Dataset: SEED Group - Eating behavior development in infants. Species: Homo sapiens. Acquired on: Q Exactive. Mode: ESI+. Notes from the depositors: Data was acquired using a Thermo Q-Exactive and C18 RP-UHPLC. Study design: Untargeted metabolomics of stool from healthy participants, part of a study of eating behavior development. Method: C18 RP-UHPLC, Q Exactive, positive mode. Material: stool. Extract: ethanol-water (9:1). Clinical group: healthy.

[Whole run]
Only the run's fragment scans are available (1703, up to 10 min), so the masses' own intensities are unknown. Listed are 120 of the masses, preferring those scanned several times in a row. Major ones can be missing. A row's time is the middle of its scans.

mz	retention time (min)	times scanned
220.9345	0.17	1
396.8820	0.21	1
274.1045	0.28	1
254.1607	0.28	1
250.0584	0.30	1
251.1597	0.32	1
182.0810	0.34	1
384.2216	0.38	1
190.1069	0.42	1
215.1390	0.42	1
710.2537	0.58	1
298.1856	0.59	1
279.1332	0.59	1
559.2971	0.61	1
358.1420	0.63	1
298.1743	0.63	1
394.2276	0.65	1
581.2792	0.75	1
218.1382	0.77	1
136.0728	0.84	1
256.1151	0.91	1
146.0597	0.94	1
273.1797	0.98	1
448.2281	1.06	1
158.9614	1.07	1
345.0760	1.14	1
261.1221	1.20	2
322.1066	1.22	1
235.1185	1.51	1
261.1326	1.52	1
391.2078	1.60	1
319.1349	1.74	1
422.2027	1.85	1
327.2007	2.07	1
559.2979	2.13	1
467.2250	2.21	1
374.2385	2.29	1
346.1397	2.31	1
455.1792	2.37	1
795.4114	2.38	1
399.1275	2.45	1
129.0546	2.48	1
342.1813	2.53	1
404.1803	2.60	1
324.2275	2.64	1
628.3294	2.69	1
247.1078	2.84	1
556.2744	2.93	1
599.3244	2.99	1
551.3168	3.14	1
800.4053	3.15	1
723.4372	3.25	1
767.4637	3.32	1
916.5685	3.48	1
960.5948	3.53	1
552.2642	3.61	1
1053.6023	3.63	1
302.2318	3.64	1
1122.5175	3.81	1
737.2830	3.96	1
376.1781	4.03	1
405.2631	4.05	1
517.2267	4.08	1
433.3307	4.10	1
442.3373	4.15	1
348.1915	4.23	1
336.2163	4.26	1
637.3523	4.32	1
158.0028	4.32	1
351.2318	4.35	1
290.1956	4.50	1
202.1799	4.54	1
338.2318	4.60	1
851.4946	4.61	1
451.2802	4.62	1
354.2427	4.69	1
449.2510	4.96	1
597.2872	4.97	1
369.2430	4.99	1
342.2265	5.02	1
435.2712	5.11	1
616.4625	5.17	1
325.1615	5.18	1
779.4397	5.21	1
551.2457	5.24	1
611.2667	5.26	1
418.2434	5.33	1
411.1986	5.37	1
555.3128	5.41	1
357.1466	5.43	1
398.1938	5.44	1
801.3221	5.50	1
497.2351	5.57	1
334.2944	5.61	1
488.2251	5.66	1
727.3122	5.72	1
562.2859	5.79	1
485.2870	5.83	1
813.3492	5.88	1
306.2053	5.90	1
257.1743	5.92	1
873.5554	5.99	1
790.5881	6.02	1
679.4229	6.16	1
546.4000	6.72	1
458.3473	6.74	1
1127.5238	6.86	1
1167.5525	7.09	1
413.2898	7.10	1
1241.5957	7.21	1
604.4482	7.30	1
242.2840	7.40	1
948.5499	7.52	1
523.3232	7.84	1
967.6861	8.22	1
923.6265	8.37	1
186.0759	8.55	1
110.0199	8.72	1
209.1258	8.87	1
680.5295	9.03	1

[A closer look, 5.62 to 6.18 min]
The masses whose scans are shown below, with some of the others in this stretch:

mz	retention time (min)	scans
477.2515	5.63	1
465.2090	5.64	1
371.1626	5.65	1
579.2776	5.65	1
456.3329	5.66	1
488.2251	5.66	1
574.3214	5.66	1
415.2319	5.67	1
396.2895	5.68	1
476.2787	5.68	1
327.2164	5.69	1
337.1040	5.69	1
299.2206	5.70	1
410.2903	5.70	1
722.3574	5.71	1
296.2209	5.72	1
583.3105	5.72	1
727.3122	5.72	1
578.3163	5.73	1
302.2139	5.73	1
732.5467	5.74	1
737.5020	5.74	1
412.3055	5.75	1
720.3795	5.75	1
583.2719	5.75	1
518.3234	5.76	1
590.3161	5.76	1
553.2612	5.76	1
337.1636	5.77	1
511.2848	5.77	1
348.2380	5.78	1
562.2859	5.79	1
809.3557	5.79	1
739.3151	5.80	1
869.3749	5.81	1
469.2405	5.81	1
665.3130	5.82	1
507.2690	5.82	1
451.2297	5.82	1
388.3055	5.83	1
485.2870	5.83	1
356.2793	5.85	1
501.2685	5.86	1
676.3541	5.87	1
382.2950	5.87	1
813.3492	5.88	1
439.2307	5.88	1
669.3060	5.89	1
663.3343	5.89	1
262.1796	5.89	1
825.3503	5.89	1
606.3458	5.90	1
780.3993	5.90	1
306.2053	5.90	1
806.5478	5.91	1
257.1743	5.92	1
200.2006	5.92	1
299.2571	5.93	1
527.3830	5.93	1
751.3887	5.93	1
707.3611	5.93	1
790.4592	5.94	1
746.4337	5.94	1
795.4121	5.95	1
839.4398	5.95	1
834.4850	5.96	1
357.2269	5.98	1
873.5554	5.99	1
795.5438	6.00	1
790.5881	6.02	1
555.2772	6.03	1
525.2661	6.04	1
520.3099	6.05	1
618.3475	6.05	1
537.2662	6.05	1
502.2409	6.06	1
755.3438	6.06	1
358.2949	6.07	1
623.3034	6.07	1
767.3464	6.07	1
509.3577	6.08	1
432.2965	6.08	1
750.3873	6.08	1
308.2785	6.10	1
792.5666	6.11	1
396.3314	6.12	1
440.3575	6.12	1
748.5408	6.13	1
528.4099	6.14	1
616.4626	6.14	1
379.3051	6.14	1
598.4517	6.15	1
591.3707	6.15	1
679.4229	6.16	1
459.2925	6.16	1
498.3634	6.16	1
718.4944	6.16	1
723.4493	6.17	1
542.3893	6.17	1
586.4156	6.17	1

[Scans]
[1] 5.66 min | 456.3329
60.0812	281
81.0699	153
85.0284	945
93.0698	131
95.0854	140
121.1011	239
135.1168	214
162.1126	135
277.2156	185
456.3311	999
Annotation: acylcarnitine; CAR 18:2;O2; C25H45NO6; [M+H]+. The places of the oxygens and of any double bond are not determined.

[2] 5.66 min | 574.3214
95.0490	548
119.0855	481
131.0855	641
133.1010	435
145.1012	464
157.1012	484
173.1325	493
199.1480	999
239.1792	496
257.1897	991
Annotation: Ion C28H48NO11+, likely [M+NH4]+ of C28H44O11; structure open.

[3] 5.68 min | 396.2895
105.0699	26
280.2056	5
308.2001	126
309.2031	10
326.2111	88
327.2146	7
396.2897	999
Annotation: The ion is C26H38NO2+.

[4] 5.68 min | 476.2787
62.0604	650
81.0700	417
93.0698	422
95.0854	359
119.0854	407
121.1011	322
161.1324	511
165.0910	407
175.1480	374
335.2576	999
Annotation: Lipid: LPE 18:3 (C23H42NO7P, [M+H]+).

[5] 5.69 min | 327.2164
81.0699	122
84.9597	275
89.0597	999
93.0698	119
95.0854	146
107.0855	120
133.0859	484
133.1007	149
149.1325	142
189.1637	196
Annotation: Ion C18H31O5+, likely [M+H]+ of C18H30O5; structure open. Likely class: Prenol lipids.

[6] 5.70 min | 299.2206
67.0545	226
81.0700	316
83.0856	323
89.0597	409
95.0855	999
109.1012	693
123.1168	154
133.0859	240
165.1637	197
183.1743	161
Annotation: Ion C17H31O4+, likely [M+H]+ of C17H30O4; structure open.

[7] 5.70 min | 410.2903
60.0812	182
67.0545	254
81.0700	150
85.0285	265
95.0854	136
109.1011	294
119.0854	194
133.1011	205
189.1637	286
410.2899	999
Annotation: Lipid: CAR 16:3;O (C23H39NO5, [M+H]+).

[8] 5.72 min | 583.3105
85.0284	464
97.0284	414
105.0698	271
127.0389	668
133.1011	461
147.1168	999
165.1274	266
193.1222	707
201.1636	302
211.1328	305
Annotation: The ion is C30H47O11+.

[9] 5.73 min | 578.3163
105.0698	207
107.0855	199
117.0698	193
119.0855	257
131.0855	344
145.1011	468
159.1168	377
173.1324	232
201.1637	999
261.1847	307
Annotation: Ion C27H48NO12+, likely [M+NH4]+ of C27H44O12; structure open.

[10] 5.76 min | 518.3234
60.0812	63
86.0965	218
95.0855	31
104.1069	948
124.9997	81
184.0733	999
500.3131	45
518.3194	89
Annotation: Level 3: LPC 18:3 | C26H48NO7P | [M+H]+. The chain is known only by its carbons and double bonds.

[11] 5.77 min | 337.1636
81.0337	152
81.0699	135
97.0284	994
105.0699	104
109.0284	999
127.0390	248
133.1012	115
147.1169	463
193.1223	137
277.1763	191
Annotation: Tentative composition C18H25O6+.

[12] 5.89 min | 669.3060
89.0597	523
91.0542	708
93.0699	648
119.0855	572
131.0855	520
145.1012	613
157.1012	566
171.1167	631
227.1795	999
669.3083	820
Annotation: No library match. Ranked ion formulas (unconfirmed): C28H49N2O16+ 0.26. Low-mass fragments fit 171.1167 C13H15+, 145.1012 C11H13+, 119.0855 C9H11+, 93.0699 C7H9+, 91.0542 C7H7+.

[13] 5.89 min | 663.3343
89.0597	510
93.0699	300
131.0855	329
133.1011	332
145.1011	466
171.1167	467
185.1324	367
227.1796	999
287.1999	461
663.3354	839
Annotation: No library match. Ranked ion formulas (unconfirmed): C28H56O15P+ 0.25; C33H52NaO12+ 0.13; C35H51O12+ 0.13. Low-mass fragments fit 171.1167 C13H15+, 145.1011 C11H13+, 131.0855 C10H11+, 93.0699 C7H9+, 89.0597 C4H9O2+.

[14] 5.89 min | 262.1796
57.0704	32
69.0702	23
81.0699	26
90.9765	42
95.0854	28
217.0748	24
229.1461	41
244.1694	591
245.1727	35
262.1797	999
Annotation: Ion C16H24NO2+, likely [M+H]+ of C16H23NO2; structure open.

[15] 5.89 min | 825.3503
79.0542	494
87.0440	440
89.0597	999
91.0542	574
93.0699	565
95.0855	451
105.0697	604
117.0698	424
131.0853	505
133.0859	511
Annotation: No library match. No formula scored well. Low-mass fragments fit 131.0853 C10H11+, 105.0697 C8H9+, 93.0699 C7H9+, 91.0542 C7H7+, 89.0597 C4H9O2+.

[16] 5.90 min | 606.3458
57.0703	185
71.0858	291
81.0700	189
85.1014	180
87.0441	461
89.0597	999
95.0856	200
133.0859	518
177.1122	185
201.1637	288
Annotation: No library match. Ranked ion formulas (unconfirmed): C29H52NO12+ 0.17. Low-mass fragments fit 95.0856 C7H11+, 89.0597 C4H9O2+, 87.0441 C4H7O2+, 81.0700 C6H9+, 71.0858 C5H11+.

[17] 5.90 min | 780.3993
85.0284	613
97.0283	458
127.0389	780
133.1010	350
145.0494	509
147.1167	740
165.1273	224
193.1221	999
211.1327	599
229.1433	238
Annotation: Ion C36H62NO17+, likely [M+NH4]+ of C36H58O17; structure open.

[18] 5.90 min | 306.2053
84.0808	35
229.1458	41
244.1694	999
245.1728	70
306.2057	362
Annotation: Ion C18H28NO3+, likely [M+H]+ of C18H27NO3; structure open.

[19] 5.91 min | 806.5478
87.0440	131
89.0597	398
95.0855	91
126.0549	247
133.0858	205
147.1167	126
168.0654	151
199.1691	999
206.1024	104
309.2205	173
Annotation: Tentative composition C38H80NO16+.

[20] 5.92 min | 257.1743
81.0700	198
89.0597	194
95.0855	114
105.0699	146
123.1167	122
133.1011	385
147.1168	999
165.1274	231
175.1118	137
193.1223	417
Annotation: Ion C14H25O4+, likely [M+H]+ of C14H24O4; structure open. Likely class: Fatty Acyls.
Candidates for C14H24O4 [M+H]+, with the chance of each: 0.16 dimethyl (E)-dodec-2-enedioate, COC(=O)C=CCCCCCCCCC(=O)OC | 0.05 dimethyl (E)-5,6-dimethyldec-5-enedioate, COC(=O)CCCC(C)=C(C)CCCC(=O)OC | 0.03 dimethyl 6-methylideneundecanedioate, C=C(CCCCC(=O)OC)CCCCC(=O)OC | 0.76 other

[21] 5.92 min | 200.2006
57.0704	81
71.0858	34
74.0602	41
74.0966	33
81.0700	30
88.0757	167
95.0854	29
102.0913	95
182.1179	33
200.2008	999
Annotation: Likely Dodecanamide, CCCCCCCCCCCC(N)=O or a close isomer (C12H25NO, [M+H]+). Likely class: Fatty Acyls.

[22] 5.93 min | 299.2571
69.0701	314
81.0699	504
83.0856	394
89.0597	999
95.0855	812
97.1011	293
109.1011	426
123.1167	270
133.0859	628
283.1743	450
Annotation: Ion C18H35O3+, likely [M+H]+ of C18H34O3; structure open.

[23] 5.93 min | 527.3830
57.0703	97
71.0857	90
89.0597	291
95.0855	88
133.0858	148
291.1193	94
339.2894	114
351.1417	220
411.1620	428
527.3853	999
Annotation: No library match. No formula scored well. Low-mass fragments fit 95.0855 C7H11+, 89.0597 C4H9O2+, 71.0857 C5H11+, 57.0703 C4H9+.

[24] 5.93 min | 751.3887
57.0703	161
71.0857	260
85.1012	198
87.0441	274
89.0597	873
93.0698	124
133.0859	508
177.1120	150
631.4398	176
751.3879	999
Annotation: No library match. Ranked ion formulas (unconfirmed): C39H59O14+ 0.74. Top candidate: [M+H]+ of C39H58O14. Low-mass fragments fit 89.0597 C4H9O2+, 87.0441 C4H7O2+, 85.1012 C6H13+, 71.0857 C5H11+, 57.0703 C4H9+.

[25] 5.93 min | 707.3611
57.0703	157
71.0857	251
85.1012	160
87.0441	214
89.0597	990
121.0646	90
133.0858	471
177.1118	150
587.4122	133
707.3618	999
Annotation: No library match. Ranked ion formulas (unconfirmed): C37H55O13+ 0.18. Low-mass fragments fit 89.0597 C4H9O2+, 87.0441 C4H7O2+, 85.1012 C6H13+, 71.0857 C5H11+, 57.0703 C4H9+.

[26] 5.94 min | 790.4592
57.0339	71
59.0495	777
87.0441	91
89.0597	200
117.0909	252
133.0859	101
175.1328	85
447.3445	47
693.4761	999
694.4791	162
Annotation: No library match. No formula scored well. Low-mass fragments fit 117.0909 C6H13O2+, 89.0597 C4H9O2+, 87.0441 C4H7O2+, 59.0495 C3H7O+, 57.0339 C3H5O+.

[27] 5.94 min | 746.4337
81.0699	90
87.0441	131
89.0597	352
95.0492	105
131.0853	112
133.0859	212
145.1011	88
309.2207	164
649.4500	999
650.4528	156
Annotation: Tentative composition C32H69NNaO14S+. This ion alone may not settle the call.

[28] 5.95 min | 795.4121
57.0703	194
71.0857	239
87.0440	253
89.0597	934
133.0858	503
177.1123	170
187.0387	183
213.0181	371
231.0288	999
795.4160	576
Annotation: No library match. No formula scored well. Low-mass fragments fit 89.0597 C4H9O2+, 87.0440 C4H7O2+, 71.0857 C5H11+, 57.0703 C4H9+.

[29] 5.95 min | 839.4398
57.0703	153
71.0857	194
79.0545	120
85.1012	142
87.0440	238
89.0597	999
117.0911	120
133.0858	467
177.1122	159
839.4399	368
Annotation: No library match. No formula scored well. Low-mass fragments fit 89.0597 C4H9O2+, 87.0440 C4H7O2+, 85.1012 C6H13+, 71.0857 C5H11+, 57.0703 C4H9+.

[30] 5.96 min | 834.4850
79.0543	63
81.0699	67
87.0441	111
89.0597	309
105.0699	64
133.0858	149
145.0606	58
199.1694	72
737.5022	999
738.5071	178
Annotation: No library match. No formula scored well. Low-mass fragments fit 105.0699 C8H9+, 89.0597 C4H9O2+, 87.0441 C4H7O2+, 81.0699 C6H9+, 79.0543 C6H7+.

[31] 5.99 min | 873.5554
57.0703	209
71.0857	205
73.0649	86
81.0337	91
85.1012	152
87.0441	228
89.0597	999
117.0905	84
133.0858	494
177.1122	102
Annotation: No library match. No formula scored well. Low-mass fragments fit 89.0597 C4H9O2+, 87.0441 C4H7O2+, 85.1012 C6H13+, 71.0857 C5H11+, 57.0703 C4H9+.

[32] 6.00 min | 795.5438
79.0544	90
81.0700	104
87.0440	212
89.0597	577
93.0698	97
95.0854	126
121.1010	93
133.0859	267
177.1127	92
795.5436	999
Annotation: [M+Na]+ of C39H80O14, probably CC(O)COC(C)COC(C)COC(C)COC(C)COC(C)COC(C)COC(C)COC(C)COC(C)COC(C)COC(C)COC(C)CO. Likely class: Organooxygen compounds. This ion alone may not settle the call.

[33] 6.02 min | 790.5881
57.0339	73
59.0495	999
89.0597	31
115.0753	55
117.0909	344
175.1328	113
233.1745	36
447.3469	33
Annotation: Elutes with scan 32, and the two masses fit one molecule, C39H80O14, as [M+Na]+ there and [M+NH4]+ here. [M+NH4]+ of C39H80O14, probably CC(O)COC(C)COC(C)COC(C)COC(C)COC(C)COC(C)COC(C)COC(C)COC(C)COC(C)COC(C)COC(C)CO. Likely class: Organooxygen compounds.
Candidates for C39H80O14 [M+NH4]+, with the chance of each: 0.77 CC(O)COC(C)COC(C)COC(C)COC(C)COC(C)COC(C)COC(C)COC(C)COC(C)COC(C)COC(C)COC(C)CO | 0.23 other

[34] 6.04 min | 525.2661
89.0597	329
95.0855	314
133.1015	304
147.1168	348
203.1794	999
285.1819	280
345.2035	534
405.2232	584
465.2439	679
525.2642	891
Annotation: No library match. Ranked ion formulas (unconfirmed): C22H41N2O12+ 0.14. Losses from the precursor: C2H4O2 to 465.2439, C6H12O6 to 345.2035. Low-mass fragments fit 147.1168 C11H15+, 95.0855 C7H11+, 89.0597 C4H9O2+.

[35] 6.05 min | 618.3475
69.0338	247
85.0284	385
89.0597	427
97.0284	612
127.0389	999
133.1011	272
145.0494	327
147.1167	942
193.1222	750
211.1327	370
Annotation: Ion C30H52NO12+, likely [M+NH4]+ of C30H48O12; structure open.

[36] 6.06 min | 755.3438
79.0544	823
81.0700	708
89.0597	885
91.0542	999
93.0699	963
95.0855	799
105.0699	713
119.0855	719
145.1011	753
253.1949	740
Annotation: Tentative composition C35H56NaO16+. The call may need more than this one scan.

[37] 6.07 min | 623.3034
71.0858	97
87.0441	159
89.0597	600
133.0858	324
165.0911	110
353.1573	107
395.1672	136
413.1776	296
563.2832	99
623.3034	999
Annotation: Elutes with scan 35, and together they fit one molecule, C30H48O12, as [M+NH4]+ there and [M+Na]+ here. The ion is then C30H48NaO12+.

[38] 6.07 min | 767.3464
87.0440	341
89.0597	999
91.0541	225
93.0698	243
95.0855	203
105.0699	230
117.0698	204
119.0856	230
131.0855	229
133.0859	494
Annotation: Ion C36H56NaO16+, likely [M+Na]+ of C36H56O16; structure open. This ion alone may not settle the call.

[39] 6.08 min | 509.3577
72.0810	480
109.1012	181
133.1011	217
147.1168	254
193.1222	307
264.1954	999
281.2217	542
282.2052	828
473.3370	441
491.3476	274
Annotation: Ion C28H49N2O6+, likely [M+H]+ of C28H48N2O6; structure open.

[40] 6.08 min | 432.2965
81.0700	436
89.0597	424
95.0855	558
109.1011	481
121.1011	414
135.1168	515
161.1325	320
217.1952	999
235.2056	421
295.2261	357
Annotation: Ion C22H42NO7+, likely [M+NH4]+ of C22H38O7; structure open.

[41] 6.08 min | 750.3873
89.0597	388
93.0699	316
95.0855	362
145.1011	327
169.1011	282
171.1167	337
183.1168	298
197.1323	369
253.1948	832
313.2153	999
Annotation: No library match. Ranked ion formulas (unconfirmed): C35H60NO16+ 0.26. Low-mass fragments fit 171.1167 C13H15+, 145.1011 C11H13+, 95.0855 C7H11+, 93.0699 C7H9+, 89.0597 C4H9O2+.

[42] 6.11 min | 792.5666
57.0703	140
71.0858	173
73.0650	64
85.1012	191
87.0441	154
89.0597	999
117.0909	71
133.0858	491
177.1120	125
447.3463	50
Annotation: Likely CCCCCCCCCCOCCOCCOCCOCCOCCOCCOCCOCCOCCOCCOCCOCCOCCOCCO or a close isomer (C38H78O15, [M+NH4]+). Likely class: Organooxygen compounds.

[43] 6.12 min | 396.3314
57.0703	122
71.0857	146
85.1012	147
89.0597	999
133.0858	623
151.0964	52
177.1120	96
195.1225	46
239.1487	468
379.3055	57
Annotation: [M+NH4]+ of C20H42O6; a weak lead is 2-[2-[2-[2-(2-decoxyethoxy)ethoxy]ethoxy]ethoxy]ethanol, CCCCCCCCCCOCCOCCOCCOCCOCCO or something close to it. Likely class: Organooxygen compounds.

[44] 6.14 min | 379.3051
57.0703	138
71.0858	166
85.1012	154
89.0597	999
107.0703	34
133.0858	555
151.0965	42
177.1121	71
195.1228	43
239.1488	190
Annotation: Comes out with scan 43, and the two masses fit one molecule, C20H42O6, as [M+NH4]+ there and [M+H]+ here. [M+H]+ of C20H42O6; a weak lead is 2-[2-[2-[2-(2-decoxyethoxy)ethoxy]ethoxy]ethoxy]ethanol, CCCCCCCCCCOCCOCCOCCOCCOCCO or something close to it. Likely class: Organooxygen compounds.

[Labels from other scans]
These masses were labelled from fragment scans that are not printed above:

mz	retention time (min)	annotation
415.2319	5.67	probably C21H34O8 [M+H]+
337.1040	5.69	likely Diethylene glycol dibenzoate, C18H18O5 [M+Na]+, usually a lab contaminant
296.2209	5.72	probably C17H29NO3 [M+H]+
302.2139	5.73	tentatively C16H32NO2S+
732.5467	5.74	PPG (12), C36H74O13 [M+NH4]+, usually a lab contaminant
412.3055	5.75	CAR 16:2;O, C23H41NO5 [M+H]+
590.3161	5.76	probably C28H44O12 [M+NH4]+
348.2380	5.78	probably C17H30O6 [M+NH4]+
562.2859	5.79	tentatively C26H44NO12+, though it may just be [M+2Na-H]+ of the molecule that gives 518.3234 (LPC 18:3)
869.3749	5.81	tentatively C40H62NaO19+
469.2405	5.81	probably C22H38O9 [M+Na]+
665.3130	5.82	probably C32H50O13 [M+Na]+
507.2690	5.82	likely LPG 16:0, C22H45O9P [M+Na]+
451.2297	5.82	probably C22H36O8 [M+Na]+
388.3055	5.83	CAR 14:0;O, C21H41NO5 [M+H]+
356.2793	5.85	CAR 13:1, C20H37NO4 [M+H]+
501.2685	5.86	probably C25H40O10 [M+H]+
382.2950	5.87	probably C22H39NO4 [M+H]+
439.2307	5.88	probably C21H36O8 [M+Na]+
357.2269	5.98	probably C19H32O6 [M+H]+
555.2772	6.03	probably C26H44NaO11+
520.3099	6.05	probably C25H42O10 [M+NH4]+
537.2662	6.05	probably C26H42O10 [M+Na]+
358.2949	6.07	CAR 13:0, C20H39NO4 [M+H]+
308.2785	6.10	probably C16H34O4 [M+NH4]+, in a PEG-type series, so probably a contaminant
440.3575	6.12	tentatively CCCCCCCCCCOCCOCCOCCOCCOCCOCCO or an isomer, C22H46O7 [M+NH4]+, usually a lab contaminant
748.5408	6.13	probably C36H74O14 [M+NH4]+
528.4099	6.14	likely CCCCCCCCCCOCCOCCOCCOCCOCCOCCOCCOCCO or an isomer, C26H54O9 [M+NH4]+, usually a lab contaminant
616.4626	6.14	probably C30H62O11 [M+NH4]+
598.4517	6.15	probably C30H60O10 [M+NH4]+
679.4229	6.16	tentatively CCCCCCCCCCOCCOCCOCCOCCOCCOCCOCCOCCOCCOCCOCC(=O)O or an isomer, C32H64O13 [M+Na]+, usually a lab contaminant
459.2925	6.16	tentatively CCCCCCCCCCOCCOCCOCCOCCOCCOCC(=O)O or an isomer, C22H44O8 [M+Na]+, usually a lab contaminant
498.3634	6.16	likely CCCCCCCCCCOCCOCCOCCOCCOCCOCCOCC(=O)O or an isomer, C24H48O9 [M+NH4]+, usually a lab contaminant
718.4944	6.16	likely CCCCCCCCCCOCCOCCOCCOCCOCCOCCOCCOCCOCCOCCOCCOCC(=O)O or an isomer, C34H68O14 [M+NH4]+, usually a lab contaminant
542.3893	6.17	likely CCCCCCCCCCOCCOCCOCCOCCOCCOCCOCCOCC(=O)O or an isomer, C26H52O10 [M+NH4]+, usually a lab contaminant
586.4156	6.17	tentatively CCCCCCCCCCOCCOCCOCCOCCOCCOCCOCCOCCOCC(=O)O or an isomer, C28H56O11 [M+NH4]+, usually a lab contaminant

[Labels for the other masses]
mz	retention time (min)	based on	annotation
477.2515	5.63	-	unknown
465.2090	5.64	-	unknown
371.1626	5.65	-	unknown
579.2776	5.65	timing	probably [M+Na]+ of the molecule that gives 574.3214 (C28H44O11)
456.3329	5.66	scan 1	CAR 18:2;O2, C25H45NO6 [M+H]+
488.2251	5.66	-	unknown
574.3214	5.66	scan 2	probably C28H44O11 [M+NH4]+
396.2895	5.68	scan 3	C26H38NO2+
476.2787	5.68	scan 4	LPE 18:3, C23H42NO7P [M+H]+
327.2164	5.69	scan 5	probably C18H30O5 [M+H]+
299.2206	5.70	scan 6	probably C17H30O4 [M+H]+
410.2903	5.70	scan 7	CAR 16:3;O, C23H39NO5 [M+H]+
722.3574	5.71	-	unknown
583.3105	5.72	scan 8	C30H47O11+
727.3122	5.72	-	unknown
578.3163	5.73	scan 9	probably C27H44O12 [M+NH4]+
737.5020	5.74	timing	probably [M+Na]+ of the molecule that gives 732.5467 (PPG (12)), usually a lab contaminant
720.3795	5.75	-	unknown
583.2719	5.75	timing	probably [M+Na]+ of the molecule that gives 578.3163 (C27H44O12)
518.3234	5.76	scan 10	LPC 18:3, C26H48NO7P [M+H]+
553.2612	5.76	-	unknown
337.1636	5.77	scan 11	tentatively C18H25O6+
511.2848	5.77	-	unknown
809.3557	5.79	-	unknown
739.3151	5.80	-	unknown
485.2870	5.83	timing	probably [M+H]+ of the molecule that gives 507.2690 (likely LPG 16:0)
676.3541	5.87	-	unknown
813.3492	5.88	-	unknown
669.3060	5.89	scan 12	unknown
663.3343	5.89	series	likely an ethoxylated polymer, one of a series 44.026 Da apart in neutral mass
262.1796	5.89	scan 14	probably C16H23NO2 [M+H]+
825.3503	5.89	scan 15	unknown
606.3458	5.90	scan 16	unknown
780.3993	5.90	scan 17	probably C36H58O17 [M+NH4]+
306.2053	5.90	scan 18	probably C18H27NO3 [M+H]+
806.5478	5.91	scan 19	tentatively C38H80NO16+, in a PEG-type series, so probably a contaminant
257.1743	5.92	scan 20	probably C14H24O4 [M+H]+
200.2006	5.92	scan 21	likely Dodecanamide or an isomer, C12H25NO [M+H]+, usually a lab contaminant
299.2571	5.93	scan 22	probably C18H34O3 [M+H]+
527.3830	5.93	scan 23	unknown
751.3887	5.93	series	likely an ethoxylated polymer, one of a series 44.026 Da apart in neutral mass
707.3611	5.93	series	likely an ethoxylated polymer, one of a series 44.026 Da apart in neutral mass
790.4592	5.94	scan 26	unknown
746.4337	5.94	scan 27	tentatively C32H69NNaO14S+
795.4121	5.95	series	likely an ethoxylated polymer, one of a series 44.026 Da apart in neutral mass
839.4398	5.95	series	likely an ethoxylated polymer, one of a series 44.026 Da apart in neutral mass
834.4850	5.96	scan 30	unknown
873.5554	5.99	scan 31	unknown
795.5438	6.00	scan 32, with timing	probably [M+Na]+ of the molecule that gives 790.5881 (C39H80O14), usually a lab contaminant
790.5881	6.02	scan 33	likely CC(O)COC(C)COC(C)COC(C)COC(C)COC(C)COC(C)COC(C)COC(C)COC(C)COC(C)COC(C)COC(C)CO, C39H80O14 [M+NH4]+, usually a lab contaminant
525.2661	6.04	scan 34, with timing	probably [M+Na]+ of the molecule that gives 520.3099 (C25H42O10)
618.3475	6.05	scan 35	probably C30H48O12 [M+NH4]+
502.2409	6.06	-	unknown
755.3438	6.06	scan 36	tentatively C35H56NaO16+
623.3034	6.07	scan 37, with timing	probably [M+Na]+ of the molecule that gives 618.3475 (C30H48O12)
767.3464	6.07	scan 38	probably C36H56O16 [M+Na]+
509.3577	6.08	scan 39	probably C28H48N2O6 [M+H]+
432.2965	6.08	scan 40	probably C22H38O7 [M+NH4]+
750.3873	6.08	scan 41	unknown
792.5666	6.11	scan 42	likely CCCCCCCCCCOCCOCCOCCOCCOCCOCCOCCOCCOCCOCCOCCOCCOCCOCCO or an isomer, C38H78O15 [M+NH4]+, usually a lab contaminant
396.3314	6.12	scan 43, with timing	probably [M+NH4]+ of the molecule that gives 379.3051 (C20H42O6), usually a lab contaminant
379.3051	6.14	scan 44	tentatively 2-[2-[2-[2-(2-decoxyethoxy)ethoxy]ethoxy]ethoxy]ethanol or an isomer, C20H42O6 [M+H]+, usually a lab contaminant
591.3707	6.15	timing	probably [M+Na]+ of the molecule that gives 586.4156 (tentatively CCCCCCCCCCOCCOCCOCCOCCOCCOCCOCCOCCOCC(=O)O or an isomer), usually a lab contaminant
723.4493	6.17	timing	probably [M+Na]+ of the molecule that gives 718.4944 (C34H68O14), usually a lab contaminant

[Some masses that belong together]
- At 5.66 min, 2 masses probably come from one molecule, C28H44O11: 574.3214 [M+NH4]+ and 579.2776 [M+Na]+.
- At 5.73 min, 2 masses probably come from one molecule, C27H44O12: 578.3163 [M+NH4]+ and 583.2719 [M+Na]+.
- At 5.74 min, 2 masses probably come from one molecule, PPG (12) (C36H74O13), usually a lab contaminant: 732.5467 [M+NH4]+ and 737.5020 [M+Na]+.
- At 5.82 min, 2 masses probably come from one molecule, likely LPG 16:0 (C22H45O9P): 507.2690 [M+Na]+ and 485.2870 [M+H]+.
- At 6.02 min, 2 masses probably come from one molecule, likely CC(O)COC(C)COC(C)COC(C)COC(C)COC(C)COC(C)COC(C)COC(C)COC(C)COC(C)COC(C)COC(C)CO (C39H80O14), usually a lab contaminant: 790.5881 [M+NH4]+ and 795.5438 [M+Na]+.
- At 6.05 min, 2 masses probably come from one molecule, C25H42O10: 520.3099 [M+NH4]+ and 525.2661 [M+Na]+.
- At 6.05 min, 2 masses probably come from one molecule, C30H48O12: 618.3475 [M+NH4]+ and 623.3034 [M+Na]+.
- At 6.14 min, 2 masses probably come from one molecule, tentatively 2-[2-[2-[2-(2-decoxyethoxy)ethoxy]ethoxy]ethoxy]ethanol or an isomer (C20H42O6), usually a lab contaminant: 379.3051 [M+H]+ and 396.3314 [M+NH4]+.
- At 6.16 min, 2 masses probably come from one molecule, likely CCCCCCCCCCOCCOCCOCCOCCOCCOCCOCCOCCOCCOCCOCCOCC(=O)O or an isomer (C34H68O14), usually a lab contaminant: 718.4944 [M+NH4]+ and 723.4493 [M+Na]+.
- At 6.17 min, 2 masses probably come from one molecule, tentatively CCCCCCCCCCOCCOCCOCCOCCOCCOCCOCCOCCOCC(=O)O or an isomer (C28H56O11), usually a lab contaminant: 586.4156 [M+NH4]+ and 591.3707 [M+Na]+.